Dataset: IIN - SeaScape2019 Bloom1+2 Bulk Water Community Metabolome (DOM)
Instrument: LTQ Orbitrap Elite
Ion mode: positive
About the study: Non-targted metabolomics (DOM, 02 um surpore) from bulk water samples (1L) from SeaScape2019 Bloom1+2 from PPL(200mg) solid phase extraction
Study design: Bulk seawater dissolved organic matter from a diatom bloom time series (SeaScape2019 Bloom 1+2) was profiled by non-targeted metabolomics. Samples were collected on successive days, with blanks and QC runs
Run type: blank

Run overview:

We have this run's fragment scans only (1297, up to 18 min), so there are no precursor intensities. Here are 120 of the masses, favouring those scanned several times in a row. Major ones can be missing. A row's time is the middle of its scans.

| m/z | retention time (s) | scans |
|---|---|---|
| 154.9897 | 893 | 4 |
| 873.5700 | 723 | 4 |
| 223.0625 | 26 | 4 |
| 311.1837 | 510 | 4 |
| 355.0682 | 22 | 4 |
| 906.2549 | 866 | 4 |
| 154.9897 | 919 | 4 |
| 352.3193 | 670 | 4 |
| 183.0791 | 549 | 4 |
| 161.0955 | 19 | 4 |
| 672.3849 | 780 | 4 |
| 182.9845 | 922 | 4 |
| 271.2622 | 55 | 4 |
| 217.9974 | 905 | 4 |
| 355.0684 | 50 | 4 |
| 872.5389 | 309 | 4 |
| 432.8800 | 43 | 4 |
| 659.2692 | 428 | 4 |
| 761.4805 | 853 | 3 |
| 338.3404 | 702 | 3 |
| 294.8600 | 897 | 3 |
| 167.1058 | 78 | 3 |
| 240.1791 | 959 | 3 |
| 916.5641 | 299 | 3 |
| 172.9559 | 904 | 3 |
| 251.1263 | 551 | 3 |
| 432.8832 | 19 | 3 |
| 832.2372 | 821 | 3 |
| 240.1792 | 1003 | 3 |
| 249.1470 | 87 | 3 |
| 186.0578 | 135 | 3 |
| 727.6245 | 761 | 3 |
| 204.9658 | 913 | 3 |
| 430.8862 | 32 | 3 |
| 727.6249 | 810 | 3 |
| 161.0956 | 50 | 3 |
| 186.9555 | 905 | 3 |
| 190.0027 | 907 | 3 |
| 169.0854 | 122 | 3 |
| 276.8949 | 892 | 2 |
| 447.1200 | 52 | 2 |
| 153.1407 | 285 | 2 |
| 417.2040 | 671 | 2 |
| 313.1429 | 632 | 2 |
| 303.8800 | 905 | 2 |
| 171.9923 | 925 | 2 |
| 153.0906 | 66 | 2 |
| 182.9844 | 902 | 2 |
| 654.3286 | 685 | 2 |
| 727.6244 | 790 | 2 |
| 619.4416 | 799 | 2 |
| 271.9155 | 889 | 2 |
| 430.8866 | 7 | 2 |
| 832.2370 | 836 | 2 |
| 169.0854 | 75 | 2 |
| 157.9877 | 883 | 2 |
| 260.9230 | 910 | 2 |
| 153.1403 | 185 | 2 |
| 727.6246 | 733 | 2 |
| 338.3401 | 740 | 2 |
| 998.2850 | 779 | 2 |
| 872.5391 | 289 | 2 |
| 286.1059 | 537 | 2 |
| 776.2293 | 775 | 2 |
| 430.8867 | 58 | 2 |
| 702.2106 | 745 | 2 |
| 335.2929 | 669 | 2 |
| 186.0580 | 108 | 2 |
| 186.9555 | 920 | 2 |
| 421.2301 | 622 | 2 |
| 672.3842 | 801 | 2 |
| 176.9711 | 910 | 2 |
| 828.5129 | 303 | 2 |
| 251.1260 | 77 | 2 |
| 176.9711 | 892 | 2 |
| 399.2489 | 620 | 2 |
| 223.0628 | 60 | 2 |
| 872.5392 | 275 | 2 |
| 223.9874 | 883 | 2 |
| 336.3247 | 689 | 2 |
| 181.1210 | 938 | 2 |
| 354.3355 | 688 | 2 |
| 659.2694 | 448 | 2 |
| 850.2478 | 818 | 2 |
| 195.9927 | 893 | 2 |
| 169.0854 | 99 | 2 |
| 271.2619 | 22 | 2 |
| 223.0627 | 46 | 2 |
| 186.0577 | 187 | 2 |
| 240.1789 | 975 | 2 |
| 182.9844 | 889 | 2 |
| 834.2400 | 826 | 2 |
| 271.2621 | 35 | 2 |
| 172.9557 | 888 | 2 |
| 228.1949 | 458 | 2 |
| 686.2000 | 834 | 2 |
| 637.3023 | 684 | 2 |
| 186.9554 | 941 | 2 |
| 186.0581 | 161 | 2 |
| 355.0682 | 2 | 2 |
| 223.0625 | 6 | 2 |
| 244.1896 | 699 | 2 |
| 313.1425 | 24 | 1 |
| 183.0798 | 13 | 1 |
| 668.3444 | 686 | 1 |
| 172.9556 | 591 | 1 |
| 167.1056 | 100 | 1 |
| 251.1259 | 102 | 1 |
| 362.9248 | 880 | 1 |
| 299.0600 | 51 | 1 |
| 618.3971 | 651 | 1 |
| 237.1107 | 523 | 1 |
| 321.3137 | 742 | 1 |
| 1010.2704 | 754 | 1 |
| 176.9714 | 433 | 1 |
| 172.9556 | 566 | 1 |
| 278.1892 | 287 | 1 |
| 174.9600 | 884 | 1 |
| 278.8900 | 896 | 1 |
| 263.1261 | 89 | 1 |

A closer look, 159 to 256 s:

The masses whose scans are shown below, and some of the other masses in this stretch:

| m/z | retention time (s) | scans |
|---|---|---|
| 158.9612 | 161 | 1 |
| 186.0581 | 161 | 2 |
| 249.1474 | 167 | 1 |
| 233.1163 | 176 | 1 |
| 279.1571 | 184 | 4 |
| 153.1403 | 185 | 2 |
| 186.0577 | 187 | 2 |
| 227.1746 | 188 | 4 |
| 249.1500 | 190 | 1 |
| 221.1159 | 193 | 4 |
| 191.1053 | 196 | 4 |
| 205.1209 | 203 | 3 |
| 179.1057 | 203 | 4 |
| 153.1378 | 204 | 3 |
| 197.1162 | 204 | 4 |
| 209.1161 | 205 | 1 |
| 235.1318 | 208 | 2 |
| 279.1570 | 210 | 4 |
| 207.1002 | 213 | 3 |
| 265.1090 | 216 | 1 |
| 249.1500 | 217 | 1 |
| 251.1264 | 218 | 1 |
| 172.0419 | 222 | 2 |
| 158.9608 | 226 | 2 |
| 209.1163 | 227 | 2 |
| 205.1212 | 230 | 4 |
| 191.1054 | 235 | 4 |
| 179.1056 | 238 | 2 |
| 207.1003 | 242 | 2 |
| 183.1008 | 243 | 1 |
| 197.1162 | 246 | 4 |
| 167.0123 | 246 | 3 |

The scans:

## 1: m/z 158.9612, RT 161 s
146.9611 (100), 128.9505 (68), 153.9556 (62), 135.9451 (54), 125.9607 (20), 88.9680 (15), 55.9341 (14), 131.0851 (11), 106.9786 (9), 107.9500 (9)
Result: Reads as inorganic or metal-containing ion. Estimated probability 0.80.

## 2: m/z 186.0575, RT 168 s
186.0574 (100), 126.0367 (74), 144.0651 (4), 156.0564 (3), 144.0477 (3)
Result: [M+H]+ of C8H11NO2S, probably CC(=O)OCCc1scnc1C. Estimated probability 0.76. Class: Azoles.
Fragment ions: 126.0367 C6H8NS+ (piece *CCc1scnc1C) | 186.0574 C8H12NO2S+ precursor
Chance of each structure for C8H11NO2S [M+H]+: 76% CC(=O)OCCc1scnc1C | 24% none of these

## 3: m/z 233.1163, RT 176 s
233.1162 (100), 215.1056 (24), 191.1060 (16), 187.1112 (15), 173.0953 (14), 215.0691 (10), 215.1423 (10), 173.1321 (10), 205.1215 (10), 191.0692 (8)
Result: Ion formula C14H17O3+; adduct and structure open. Estimated probability 1.00.
Fragment ions: 173.0953 C12H13O+ (C2H4O2 lost) | 187.1112 C13H15O+ (CH2O2 lost) | 191.0692 C11H11O3+ (C3H6 lost) | 191.1060 C12H15O2+ (C2H2O lost) | 205.1215 C13H17O2+ (CO lost) | 215.1056 C14H15O2+ (H2O lost) | 233.1162 C14H17O3+ precursor

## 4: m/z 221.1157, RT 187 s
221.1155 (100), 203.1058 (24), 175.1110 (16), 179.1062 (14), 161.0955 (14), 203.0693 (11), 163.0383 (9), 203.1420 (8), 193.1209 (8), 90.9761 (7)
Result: Ion formula C13H17O3+; adduct and structure open. Estimated probability 1.00.
Fragment ions: 161.0955 C11H13O+ (C2H4O2 lost) | 163.0383 C9H7O3+ (C4H10 lost) | 175.1110 C12H15O+ (CH2O2 lost) | 179.1062 C11H15O2+ (C2H2O lost) | 193.1209 C12H17O2+ (CO lost) | 203.1058 C13H15O2+ (H2O lost) | 221.1155 C13H17O3+ precursor

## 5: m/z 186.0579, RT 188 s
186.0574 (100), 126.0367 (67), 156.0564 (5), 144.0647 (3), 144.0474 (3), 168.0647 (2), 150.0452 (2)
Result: [M+H]+ of C8H11NO2S, probably CC(=O)OCCc1scnc1C. Estimated probability 0.76. Class: Azoles.
Fragment ions: 126.0367 C6H8NS+ (piece *CCc1scnc1C) | 144.0474 C6H10NOS+ (C2H2O lost) | 186.0574 C8H12NO2S+ precursor
Chance of each structure for C8H11NO2S [M+H]+: 76% CC(=O)OCCc1scnc1C | 24% none of these

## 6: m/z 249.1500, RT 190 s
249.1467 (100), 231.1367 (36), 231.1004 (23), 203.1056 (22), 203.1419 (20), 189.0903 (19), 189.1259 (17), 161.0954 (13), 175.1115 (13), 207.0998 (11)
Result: Probably not a sample metabolite as such: calcium adduct ion, CaC14H25O+. Estimated probability 0.52.

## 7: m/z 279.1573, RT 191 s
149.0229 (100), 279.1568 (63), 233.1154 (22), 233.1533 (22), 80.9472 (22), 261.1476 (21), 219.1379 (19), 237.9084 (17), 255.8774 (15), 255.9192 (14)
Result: Ion formula C16H23O4+; adduct and structure open. Estimated probability 1.00.
Fragment ions: 149.0229 C8H5O3+ | 219.1379 C14H19O2+ (C2H4O2 lost) | 233.1154 C14H17O3+ (C2H6O lost) | 233.1533 C15H21O2+ (CH2O2 lost) | 261.1476 C16H21O3+ (H2O lost) | 279.1568 C16H23O4+ precursor
Chance of each structure for C16H22O4 [M+H]+: 10% Dibutyl phthalate, CCCCOC(=O)c1ccccc1C(=O)OCCCC | 6% Octyl hydrogen phthalate, CCCCCCCCOC(=O)c1ccccc1C(=O)O | 3% di-sec-butyl phthalate, CCC(C)OC(=O)c1ccccc1C(=O)OC(C)CC | 81% none of these

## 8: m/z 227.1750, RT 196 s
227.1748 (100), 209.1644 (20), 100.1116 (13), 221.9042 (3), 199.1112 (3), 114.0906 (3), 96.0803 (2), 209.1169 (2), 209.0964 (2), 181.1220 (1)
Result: Ion C12H23N2O2+, likely [M+H]+ of C12H22N2O2; structure open. A better scan would help confirm this. Estimated probability 0.87.
Fragment ions: 96.0803 C6H10N+ | 100.1116 C6H14N+ | 114.0906 C6H12NO+ | 181.1220 C11H17O2+ (CH6N2 lost) | 209.1644 C12H21N2O+ (H2O lost) | 227.1748 C12H23N2O2+ precursor
Chance of each structure for C12H22N2O2 [M+H]+: 38% 1,8-diazacyclotetradeca-7,14-diene-7,14-diol, OC1=NCCCCCC(O)=NCCCCC1 | 10% 1,8-diazacyclotetradecane-2,7-dione, O=C1CCCCC(=O)NCCCCCCN1 | 5% 6-(3,4,5,6-tetrahydro-2H-azepin-7-ylamino)hexanoic acid, O=C(O)CCCCCNC1=NCCCCC1 | 47% none of these

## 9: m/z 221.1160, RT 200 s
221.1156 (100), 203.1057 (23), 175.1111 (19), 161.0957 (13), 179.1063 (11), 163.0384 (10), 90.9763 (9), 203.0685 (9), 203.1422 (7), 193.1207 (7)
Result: Ion formula C13H17O3+; adduct and structure open. Estimated probability 1.00.
Fragment ions: 161.0957 C11H13O+ (C2H4O2 lost) | 163.0384 C9H7O3+ (C4H10 lost) | 175.1111 C12H15O+ (CH2O2 lost) | 179.1063 C11H15O2+ (C2H2O lost) | 193.1207 C12H17O2+ (CO lost) | 203.1057 C13H15O2+ (H2O lost) | 221.1156 C13H17O3+ precursor

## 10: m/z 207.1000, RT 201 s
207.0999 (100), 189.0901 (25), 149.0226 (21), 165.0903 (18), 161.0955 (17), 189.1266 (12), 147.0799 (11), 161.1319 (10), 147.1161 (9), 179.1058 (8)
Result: Ion formula C12H15O3+; adduct and structure open. Estimated probability 1.00.
Fragment ions: 147.0799 C10H11O+ (C2H4O2 lost) | 149.0226 C8H5O3+ (C4H10 lost) | 161.0955 C11H13O+ (CH2O2 lost) | 165.0903 C10H13O2+ (C2H2O lost) | 179.1058 C11H15O2+ (CO lost) | 189.0901 C12H13O2+ (H2O lost) | 207.0999 C12H15O3+ precursor

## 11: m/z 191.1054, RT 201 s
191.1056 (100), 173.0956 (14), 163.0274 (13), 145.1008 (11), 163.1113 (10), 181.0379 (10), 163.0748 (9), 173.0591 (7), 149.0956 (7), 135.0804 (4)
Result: Ion formula C12H15O2+; adduct and structure open. Estimated probability 1.00.
Fragment ions: 135.0804 C9H11O+ (C3H4O lost) | 145.1008 C11H13+ (CH2O2 lost) | 149.0956 C10H13O+ (C2H2O lost) | 163.0748 C10H11O2+ (C2H4 lost) | 163.1113 C11H15O+ (CO lost) | 173.0956 C12H13O+ (H2O lost) | 191.1056 C12H15O2+ precursor

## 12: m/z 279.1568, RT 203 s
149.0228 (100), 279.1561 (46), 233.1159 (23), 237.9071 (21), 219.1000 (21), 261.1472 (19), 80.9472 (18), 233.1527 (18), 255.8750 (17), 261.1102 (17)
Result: Ion formula C16H23O4+; adduct and structure open. Estimated probability 0.99. Class: Benzene and substituted derivatives.
Fragment ions: 149.0228 C8H5O3+ | 219.1000 C13H15O3+ (C3H8O lost) | 233.1159 C14H17O3+ (C2H6O lost) | 233.1527 C15H21O2+ (CH2O2 lost) | 261.1472 C16H21O3+ (H2O lost) | 279.1561 C16H23O4+ precursor
Chance of each structure for C16H22O4 [M+H]+: 21% Dibutyl phthalate, CCCCOC(=O)c1ccccc1C(=O)OCCCC | 4% Octyl hydrogen phthalate, CCCCCCCCOC(=O)c1ccccc1C(=O)O | 75% none of these

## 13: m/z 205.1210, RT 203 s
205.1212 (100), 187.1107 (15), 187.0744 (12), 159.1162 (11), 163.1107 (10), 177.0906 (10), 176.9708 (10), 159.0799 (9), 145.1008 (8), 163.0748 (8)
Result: Ion formula C13H17O2+; adduct and structure open. Estimated probability 1.00.
Fragment ions: 145.1008 C11H13+ (C2H4O2 lost) | 159.0799 C11H11O+ (C2H6O lost) | 159.1162 C12H15+ (CH2O2 lost) | 163.0748 C10H11O2+ (C3H6 lost) | 163.1107 C11H15O+ (C2H2O lost) | 177.0906 C11H13O2+ (C2H4 lost) | 187.1107 C13H15O+ (H2O lost) | 205.1212 C13H17O2+ precursor

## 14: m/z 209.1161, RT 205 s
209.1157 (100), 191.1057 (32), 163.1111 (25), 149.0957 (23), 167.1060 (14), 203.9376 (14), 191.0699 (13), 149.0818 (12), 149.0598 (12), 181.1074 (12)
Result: Ion formula C12H17O3+; adduct and structure open. Estimated probability 1.00.
Fragment ions: 149.0598 C9H9O2+ (C3H8O lost) | 149.0957 C10H13O+ (C2H4O2 lost) | 163.1111 C11H15O+ (CH2O2 lost) | 167.1060 C10H15O2+ (C2H2O lost) | 191.1057 C12H15O2+ (H2O lost) | 209.1157 C12H17O3+ precursor

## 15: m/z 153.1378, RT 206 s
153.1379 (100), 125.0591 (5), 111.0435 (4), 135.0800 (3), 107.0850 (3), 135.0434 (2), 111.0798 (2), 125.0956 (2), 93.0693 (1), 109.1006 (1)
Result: Ion formula probably C9H17N2+. This spectrum alone may not be enough to confirm it.

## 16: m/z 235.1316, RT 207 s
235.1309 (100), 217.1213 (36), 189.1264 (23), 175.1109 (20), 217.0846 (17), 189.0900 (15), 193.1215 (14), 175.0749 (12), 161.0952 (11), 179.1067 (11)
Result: Ion formula C14H19O3+; adduct and structure open. Estimated probability 1.00.
Fragment ions: 161.0952 C11H13O+ (C3H6O2 lost) | 175.0749 C11H11O2+ (C3H8O lost) | 175.1109 C12H15O+ (C2H4O2 lost) | 179.1067 C11H15O2+ (C3H4O lost) | 189.0900 C12H13O2+ (C2H6O lost) | 189.1264 C13H17O+ (CH2O2 lost) | 193.1215 C12H17O2+ (C2H2O lost) | 217.1213 C14H17O2+ (H2O lost) | 235.1309 C14H19O3+ precursor

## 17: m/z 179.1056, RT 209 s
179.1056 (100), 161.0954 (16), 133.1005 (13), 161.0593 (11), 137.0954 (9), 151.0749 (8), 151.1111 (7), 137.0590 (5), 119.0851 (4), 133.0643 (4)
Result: Ion formula C11H15O2+; adduct and structure open. Estimated probability 1.00.
Fragment ions: 119.0851 C9H11+ (C2H4O2 lost) | 133.0643 C9H9O+ (C2H6O lost) | 133.1005 C10H13+ (CH2O2 lost) | 137.0590 C8H9O2+ (C3H6 lost) | 137.0954 C9H13O+ (C2H2O lost) | 151.0749 C9H11O2+ (C2H4 lost) | 151.1111 C10H15O+ (CO lost) | 161.0954 C11H13O+ (H2O lost) | 179.1056 C11H15O2+ precursor

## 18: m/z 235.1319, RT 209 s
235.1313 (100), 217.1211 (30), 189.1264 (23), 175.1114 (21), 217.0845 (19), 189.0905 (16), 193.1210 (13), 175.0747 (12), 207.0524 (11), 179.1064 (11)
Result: Ion formula C14H19O3+; adduct and structure open. Estimated probability 1.00.
Fragment ions: 175.0747 C11H11O2+ (C3H8O lost) | 175.1114 C12H15O+ (C2H4O2 lost) | 179.1064 C11H15O2+ (C3H4O lost) | 189.0905 C12H13O2+ (C2H6O lost) | 189.1264 C13H17O+ (CH2O2 lost) | 193.1210 C12H17O2+ (C2H2O lost) | 217.1211 C14H17O2+ (H2O lost) | 235.1313 C14H19O3+ precursor

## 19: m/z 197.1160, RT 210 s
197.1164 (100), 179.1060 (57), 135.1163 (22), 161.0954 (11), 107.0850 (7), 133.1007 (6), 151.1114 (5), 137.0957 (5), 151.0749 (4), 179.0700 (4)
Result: [M+H]+ of Loliolide (C11H16O3); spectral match. CC12CC(O)CC(C)(C)C1=CC(=O)O2. Class: Organoheterocyclic compounds / Benzofurans.
Fragment ions: 107.0850 C8H11+ (C3H6O3 lost) | 133.1007 C10H13+ (CH2O2 + H2O lost) | 135.1163 C10H15+ (CH2O3 lost) | 137.0957 C9H13O+ (C2H4O2 lost) | 151.0749 C9H11O2+ (C2H6O lost) | 151.1114 C10H15O+ (CH2O2 lost) | 161.0954 C11H13O+ (2 H2O lost) | 179.1060 C11H15O2+ (H2O lost) | 197.1164 C11H17O3+ precursor

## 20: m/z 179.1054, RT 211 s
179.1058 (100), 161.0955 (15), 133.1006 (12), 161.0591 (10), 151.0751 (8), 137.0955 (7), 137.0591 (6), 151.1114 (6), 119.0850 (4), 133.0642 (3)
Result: Ion formula C11H15O2+; adduct and structure open. Estimated probability 1.00.
Fragment ions: 119.0850 C9H11+ (C2H4O2 lost) | 133.0642 C9H9O+ (C2H6O lost) | 133.1006 C10H13+ (CH2O2 lost) | 137.0591 C8H9O2+ (C3H6 lost) | 137.0955 C9H13O+ (C2H2O lost) | 151.0751 C9H11O2+ (C2H4 lost) | 151.1114 C10H15O+ (CO lost) | 161.0955 C11H13O+ (H2O lost) | 179.1058 C11H15O2+ precursor

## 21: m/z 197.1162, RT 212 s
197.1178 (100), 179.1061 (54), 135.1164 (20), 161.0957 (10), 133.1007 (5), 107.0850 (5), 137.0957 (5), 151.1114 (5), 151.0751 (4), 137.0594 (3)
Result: [M+H]+ of C11H16O3. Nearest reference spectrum Loliolide, OC1CC(C)(C)C2=CC(=O)OC2(C)C1; the fit is partial, so an isomer is as likely.
Fragment ions: 107.0850 C8H11+ (C3H6O3 lost) | 133.1007 C10H13+ (CH2O2 + H2O lost) | 135.1164 C10H15+ (CH2O3 lost) | 137.0594 C8H9O2+ (C3H8O lost) | 137.0957 C9H13O+ (C2H4O2 lost) | 151.0751 C9H11O2+ (C2H6O lost) | 151.1114 C10H15O+ (CH2O2 lost) | 161.0957 C11H13O+ (2 H2O lost) | 179.1061 C11H15O2+ (H2O lost) | 197.1178 C11H17O3+ precursor

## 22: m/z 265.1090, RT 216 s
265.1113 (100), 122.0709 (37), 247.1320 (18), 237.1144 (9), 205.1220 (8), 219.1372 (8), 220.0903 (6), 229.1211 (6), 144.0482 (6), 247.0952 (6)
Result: Ion formula probably C12H17N4OS+.

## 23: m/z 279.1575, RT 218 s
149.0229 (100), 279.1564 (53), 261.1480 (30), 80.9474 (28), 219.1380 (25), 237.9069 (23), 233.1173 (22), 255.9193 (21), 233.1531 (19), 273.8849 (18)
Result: Ion formula C16H23O4+; adduct and structure open. Estimated probability 1.00.
Fragment ions: 149.0229 C8H5O3+ | 219.1380 C14H19O2+ (C2H4O2 lost) | 233.1173 C14H17O3+ (C2H6O lost) | 233.1531 C15H21O2+ (CH2O2 lost) | 261.1480 C16H21O3+ (H2O lost) | 279.1564 C16H23O4+ precursor
Chance of each structure for C16H22O4 [M+H]+: 7% Octyl hydrogen phthalate, CCCCCCCCOC(=O)c1ccccc1C(=O)O | 3% 2-Methyl butyl propyl phthalate, CCCOC(=O)c1ccccc1C(=O)OCC(C)CC | 3% Diisobutyl phthalate, CC(C)COC(=O)c1ccccc1C(=O)OCC(C)C | 87% none of these

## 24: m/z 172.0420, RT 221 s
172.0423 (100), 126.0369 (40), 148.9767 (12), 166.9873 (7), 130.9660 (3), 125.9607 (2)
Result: Ion C7H10NO2S+, likely [M+H]+ of C7H9NO2S; structure open. Estimated probability 0.80.
Fragment ions: 126.0369 C6H8NS+ (CH2O2 lost) | 172.0423 C7H10NO2S+ precursor

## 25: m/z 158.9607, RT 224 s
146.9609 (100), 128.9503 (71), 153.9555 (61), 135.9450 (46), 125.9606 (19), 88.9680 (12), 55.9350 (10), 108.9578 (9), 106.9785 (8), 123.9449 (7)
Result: Reads as inorganic or metal-containing ion. Estimated probability 0.80.

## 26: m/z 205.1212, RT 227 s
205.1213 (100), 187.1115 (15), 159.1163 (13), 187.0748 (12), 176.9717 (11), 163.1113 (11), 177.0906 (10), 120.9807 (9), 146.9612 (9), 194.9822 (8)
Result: Ion formula C13H17O2+; adduct and structure open. Estimated probability 1.00.
Fragment ions: 159.1163 C12H15+ (CH2O2 lost) | 163.1113 C11H15O+ (C2H2O lost) | 177.0906 C11H13O2+ (C2H4 lost) | 187.1115 C13H15O+ (H2O lost) | 205.1213 C13H17O2+ precursor

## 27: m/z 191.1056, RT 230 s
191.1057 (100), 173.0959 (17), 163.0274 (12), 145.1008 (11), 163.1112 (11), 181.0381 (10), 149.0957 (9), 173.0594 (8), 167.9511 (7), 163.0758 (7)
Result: Ion formula C12H15O2+; adduct and structure open. Estimated probability 1.00.
Fragment ions: 145.1008 C11H13+ (CH2O2 lost) | 149.0957 C10H13O+ (C2H2O lost) | 163.1112 C11H15O+ (CO lost) | 173.0959 C12H13O+ (H2O lost) | 191.1057 C12H15O2+ precursor

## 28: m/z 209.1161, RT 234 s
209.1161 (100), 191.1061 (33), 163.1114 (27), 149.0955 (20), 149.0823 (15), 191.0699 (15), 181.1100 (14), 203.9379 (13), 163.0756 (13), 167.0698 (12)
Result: Ion formula C12H17O3+; adduct and structure open. Estimated probability 1.00.
Fragment ions: 149.0955 C10H13O+ (C2H4O2 lost) | 163.0756 C10H11O2+ (C2H6O lost) | 163.1114 C11H15O+ (CH2O2 lost) | 167.0698 C9H11O3+ (C3H6 lost) | 191.1061 C12H15O2+ (H2O lost) | 209.1161 C12H17O3+ precursor

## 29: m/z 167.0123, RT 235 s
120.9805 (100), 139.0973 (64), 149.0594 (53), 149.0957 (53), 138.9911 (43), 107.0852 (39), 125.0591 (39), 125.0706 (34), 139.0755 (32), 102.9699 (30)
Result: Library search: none. Formula: undetermined.

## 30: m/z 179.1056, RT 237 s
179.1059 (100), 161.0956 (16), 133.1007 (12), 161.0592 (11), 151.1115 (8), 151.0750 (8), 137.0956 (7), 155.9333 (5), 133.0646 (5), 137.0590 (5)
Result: Ion formula C11H15O2+; adduct and structure open. Estimated probability 1.00.
Fragment ions: 133.0646 C9H9O+ (C2H6O lost) | 133.1007 C10H13+ (CH2O2 lost) | 137.0590 C8H9O2+ (C3H6 lost) | 137.0956 C9H13O+ (C2H2O lost) | 151.0750 C9H11O2+ (C2H4 lost) | 151.1115 C10H15O+ (CO lost) | 161.0956 C11H13O+ (H2O lost) | 179.1059 C11H15O2+ precursor

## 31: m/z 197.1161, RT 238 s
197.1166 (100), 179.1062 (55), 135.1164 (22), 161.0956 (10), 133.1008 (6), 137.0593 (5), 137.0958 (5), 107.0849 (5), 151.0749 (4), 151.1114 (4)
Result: Formula C11H16O3, ion [M+H]+. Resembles Loliolide (CC12CC(O)CC(C)(C)C1=CC(=O)O2) but not peak for peak; possibly an isomer. Compound class: Organoheterocyclic compounds / Benzofurans.
Fragment ions: 107.0849 C8H11+ (C3H6O3 lost) | 133.1008 C10H13+ (CH2O2 + H2O lost) | 135.1164 C10H15+ (CH2O3 lost) | 137.0593 C8H9O2+ (C3H8O lost) | 137.0958 C9H13O+ (C2H4O2 lost) | 151.0749 C9H11O2+ (C2H6O lost) | 151.1114 C10H15O+ (CH2O2 lost) | 161.0956 C11H13O+ (2 H2O lost) | 179.1062 C11H15O2+ (H2O lost) | 197.1166 C11H17O3+ precursor

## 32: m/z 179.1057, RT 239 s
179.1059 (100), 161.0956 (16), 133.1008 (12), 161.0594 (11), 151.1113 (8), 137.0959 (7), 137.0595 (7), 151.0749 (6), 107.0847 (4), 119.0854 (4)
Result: Ion formula C11H15O2+; adduct and structure open. Estimated probability 1.00.
Fragment ions: 107.0847 C8H11+ (C3H4O2 lost) | 119.0854 C9H11+ (C2H4O2 lost) | 133.1008 C10H13+ (CH2O2 lost) | 137.0595 C8H9O2+ (C3H6 lost) | 137.0959 C9H13O+ (C2H2O lost) | 151.0749 C9H11O2+ (C2H4 lost) | 151.1113 C10H15O+ (CO lost) | 161.0956 C11H13O+ (H2O lost) | 179.1059 C11H15O2+ precursor

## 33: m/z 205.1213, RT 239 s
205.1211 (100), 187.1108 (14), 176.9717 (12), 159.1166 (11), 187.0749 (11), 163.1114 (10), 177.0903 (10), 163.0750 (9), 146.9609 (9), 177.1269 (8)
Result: Ion formula C13H17O2+; adduct and structure open. Estimated probability 1.00.
Fragment ions: 159.1166 C12H15+ (CH2O2 lost) | 163.0750 C10H11O2+ (C3H6 lost) | 163.1114 C11H15O+ (C2H2O lost) | 177.0903 C11H13O2+ (C2H4 lost) | 177.1269 C12H17O+ (CO lost) | 187.1108 C13H15O+ (H2O lost) | 205.1211 C13H17O2+ precursor

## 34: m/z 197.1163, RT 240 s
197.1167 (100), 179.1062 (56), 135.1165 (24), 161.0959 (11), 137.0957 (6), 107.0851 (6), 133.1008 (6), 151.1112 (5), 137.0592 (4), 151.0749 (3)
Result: C11H16O3, [M+H]+: Loliolide or an isomer (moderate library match). C1=C2C(C)(C)CC(O)CC2(C)OC1=O. Belongs to Benzofurans.
Fragment ions: 107.0851 C8H11+ (C3H6O3 lost) | 133.1008 C10H13+ (CH2O2 + H2O lost) | 135.1165 C10H15+ (CH2O3 lost) | 137.0592 C8H9O2+ (C3H8O lost) | 137.0957 C9H13O+ (C2H4O2 lost) | 151.0749 C9H11O2+ (C2H6O lost) | 151.1112 C10H15O+ (CH2O2 lost) | 161.0959 C11H13O+ (2 H2O lost) | 179.1062 C11H15O2+ (H2O lost) | 197.1167 C11H17O3+ precursor

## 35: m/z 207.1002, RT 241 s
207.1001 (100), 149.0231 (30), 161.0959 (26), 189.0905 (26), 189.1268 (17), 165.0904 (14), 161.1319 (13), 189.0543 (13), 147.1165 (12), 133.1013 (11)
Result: Ion formula C12H15O3+; adduct and structure open. Estimated probability 1.00.
Fragment ions: 133.1013 C10H13+ (C2H2O3 lost) | 149.0231 C8H5O3+ (C4H10 lost) | 161.0959 C11H13O+ (CH2O2 lost) | 165.0904 C10H13O2+ (C2H2O lost) | 189.0905 C12H13O2+ (H2O lost) | 207.1001 C12H15O3+ precursor

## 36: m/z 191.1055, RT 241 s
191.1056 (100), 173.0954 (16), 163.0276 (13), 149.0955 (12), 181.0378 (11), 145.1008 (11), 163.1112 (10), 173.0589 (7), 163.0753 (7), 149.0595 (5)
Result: Ion formula C12H15O2+; adduct and structure open. Estimated probability 1.00.
Fragment ions: 145.1008 C11H13+ (CH2O2 lost) | 149.0595 C9H9O2+ (C3H6 lost) | 149.0955 C10H13O+ (C2H2O lost) | 163.0753 C10H11O2+ (C2H4 lost) | 163.1112 C11H15O+ (CO lost) | 173.0954 C12H13O+ (H2O lost) | 191.1056 C12H15O2+ precursor

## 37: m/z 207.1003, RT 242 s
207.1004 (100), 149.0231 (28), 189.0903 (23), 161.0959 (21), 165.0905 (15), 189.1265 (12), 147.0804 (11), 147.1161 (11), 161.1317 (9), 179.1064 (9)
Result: Ion formula C12H15O3+; adduct and structure open. Estimated probability 1.00.
Fragment ions: 147.0804 C10H11O+ (C2H4O2 lost) | 149.0231 C8H5O3+ (C4H10 lost) | 161.0959 C11H13O+ (CH2O2 lost) | 165.0905 C10H13O2+ (C2H2O lost) | 179.1064 C11H15O2+ (CO lost) | 189.0903 C12H13O2+ (H2O lost) | 207.1004 C12H15O3+ precursor

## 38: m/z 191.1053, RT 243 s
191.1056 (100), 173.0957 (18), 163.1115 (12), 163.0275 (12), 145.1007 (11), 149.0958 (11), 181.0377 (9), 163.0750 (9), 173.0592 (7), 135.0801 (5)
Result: Ion formula C12H15O2+; adduct and structure open. Estimated probability 1.00.
Fragment ions: 135.0801 C9H11O+ (C3H4O lost) | 145.1007 C11H13+ (CH2O2 lost) | 149.0958 C10H13O+ (C2H2O lost) | 163.0750 C10H11O2+ (C2H4 lost) | 163.1115 C11H15O+ (CO lost) | 173.0957 C12H13O+ (H2O lost) | 191.1056 C12H15O2+ precursor

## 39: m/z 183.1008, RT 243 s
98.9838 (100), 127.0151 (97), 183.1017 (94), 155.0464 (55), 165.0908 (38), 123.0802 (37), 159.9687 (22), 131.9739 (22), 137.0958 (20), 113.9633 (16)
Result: Ion formula probably C10H15O3+. This spectrum alone may not be enough to confirm it.

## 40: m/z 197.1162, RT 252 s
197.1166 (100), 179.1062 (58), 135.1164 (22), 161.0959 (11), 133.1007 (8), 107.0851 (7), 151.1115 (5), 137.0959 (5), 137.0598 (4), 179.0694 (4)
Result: C11H16O3, seen as [M+H]+. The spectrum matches Loliolide, CC1(C)CC(O)CC2(C)OC(=O)C=C12 (MSI level 2). Belongs to Organoheterocyclic compounds / Benzofurans.
Fragment ions: 107.0851 C8H11+ (C3H6O3 lost) | 133.1007 C10H13+ (CH2O2 + H2O lost) | 135.1164 C10H15+ (CH2O3 lost) | 137.0598 C8H9O2+ (C3H8O lost) | 137.0959 C9H13O+ (C2H4O2 lost) | 151.1115 C10H15O+ (CH2O2 lost) | 161.0959 C11H13O+ (2 H2O lost) | 179.1062 C11H15O2+ (H2O lost) | 197.1166 C11H17O3+ precursor

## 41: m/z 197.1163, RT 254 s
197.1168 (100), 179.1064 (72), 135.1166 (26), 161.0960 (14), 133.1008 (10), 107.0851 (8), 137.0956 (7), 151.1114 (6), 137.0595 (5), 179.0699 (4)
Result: Neutral formula C11H16O3 ([M+H]+); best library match Loliolide, SMILES CC1(C)CC(O)CC2(C)OC(=O)C=C12. No standard was run, so an isomer is possible.
Fragment ions: 107.0851 C8H11+ (C3H6O3 lost) | 133.1008 C10H13+ (CH2O2 + H2O lost) | 135.1166 C10H15+ (CH2O3 lost) | 137.0595 C8H9O2+ (C3H8O lost) | 137.0956 C9H13O+ (C2H4O2 lost) | 151.1114 C10H15O+ (CH2O2 lost) | 161.0960 C11H13O+ (2 H2O lost) | 179.1064 C11H15O2+ (H2O lost) | 197.1168 C11H17O3+ precursor

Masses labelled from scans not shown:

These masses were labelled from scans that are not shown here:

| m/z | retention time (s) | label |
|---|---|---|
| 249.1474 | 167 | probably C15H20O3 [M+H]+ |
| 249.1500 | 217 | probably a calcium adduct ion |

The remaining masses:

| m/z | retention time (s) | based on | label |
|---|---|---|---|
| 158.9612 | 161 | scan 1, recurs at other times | probably an inorganic or metal-containing ion (perhaps background, or a peak's tail) |
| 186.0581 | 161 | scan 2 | likely CC(=O)OCCc1scnc1C, C8H11NO2S [M+H]+ |
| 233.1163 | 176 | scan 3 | C14H17O3+ |
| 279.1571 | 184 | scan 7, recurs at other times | C16H23O4+ (perhaps background, or a peak's tail) |
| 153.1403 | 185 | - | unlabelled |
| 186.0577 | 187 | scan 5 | likely CC(=O)OCCc1scnc1C, C8H11NO2S [M+H]+ |
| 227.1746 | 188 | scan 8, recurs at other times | probably C12H22N2O2 [M+H]+ (perhaps background, or a peak's tail) |
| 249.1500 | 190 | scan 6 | probably a calcium adduct ion |
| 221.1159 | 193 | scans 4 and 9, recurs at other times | C13H17O3+ (perhaps background, or a peak's tail) |
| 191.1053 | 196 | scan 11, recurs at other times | C12H15O2+ (perhaps background, or a peak's tail) |
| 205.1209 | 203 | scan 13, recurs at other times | C13H17O2+ (perhaps background, or a peak's tail) |
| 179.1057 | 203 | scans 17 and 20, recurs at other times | C11H15O2+ (perhaps background, or a peak's tail) |
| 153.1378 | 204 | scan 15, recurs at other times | tentatively C9H17N2+ (perhaps background, or a peak's tail) |
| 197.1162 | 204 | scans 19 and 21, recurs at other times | putatively Loliolide, C11H16O3 [M+H]+ (perhaps background, or a peak's tail) |
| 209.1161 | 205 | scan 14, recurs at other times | C12H17O3+ (perhaps background, or a peak's tail) |
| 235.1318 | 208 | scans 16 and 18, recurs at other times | C14H19O3+ (perhaps background, or a peak's tail) |
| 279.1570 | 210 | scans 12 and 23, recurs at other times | C16H23O4+ (perhaps background, or a peak's tail) |
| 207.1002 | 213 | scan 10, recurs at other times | C12H15O3+ (perhaps background, or a peak's tail) |
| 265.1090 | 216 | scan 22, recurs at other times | tentatively C12H17N4OS+ (perhaps background, or a peak's tail) |
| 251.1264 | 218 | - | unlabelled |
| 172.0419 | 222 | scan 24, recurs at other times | probably C7H9NO2S [M+H]+ (perhaps background, or a peak's tail) |
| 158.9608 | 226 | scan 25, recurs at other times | probably an inorganic or metal-containing ion (perhaps background, or a peak's tail) |
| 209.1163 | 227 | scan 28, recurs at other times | C12H17O3+ (perhaps background, or a peak's tail) |
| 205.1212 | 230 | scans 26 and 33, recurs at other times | C13H17O2+ (perhaps background, or a peak's tail) |
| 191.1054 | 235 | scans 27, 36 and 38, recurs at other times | C12H15O2+ (perhaps background, or a peak's tail) |
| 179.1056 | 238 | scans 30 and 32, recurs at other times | C11H15O2+ (perhaps background, or a peak's tail) |
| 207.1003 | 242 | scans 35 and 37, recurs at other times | C12H15O3+ (perhaps background, or a peak's tail) |
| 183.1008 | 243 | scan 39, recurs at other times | tentatively C10H15O3+ (perhaps background, or a peak's tail) |
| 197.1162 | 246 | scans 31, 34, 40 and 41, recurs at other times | putatively Loliolide, C11H16O3 [M+H]+ (perhaps background, or a peak's tail) |
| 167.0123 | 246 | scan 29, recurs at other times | unlabelled (perhaps background, or a peak's tail) |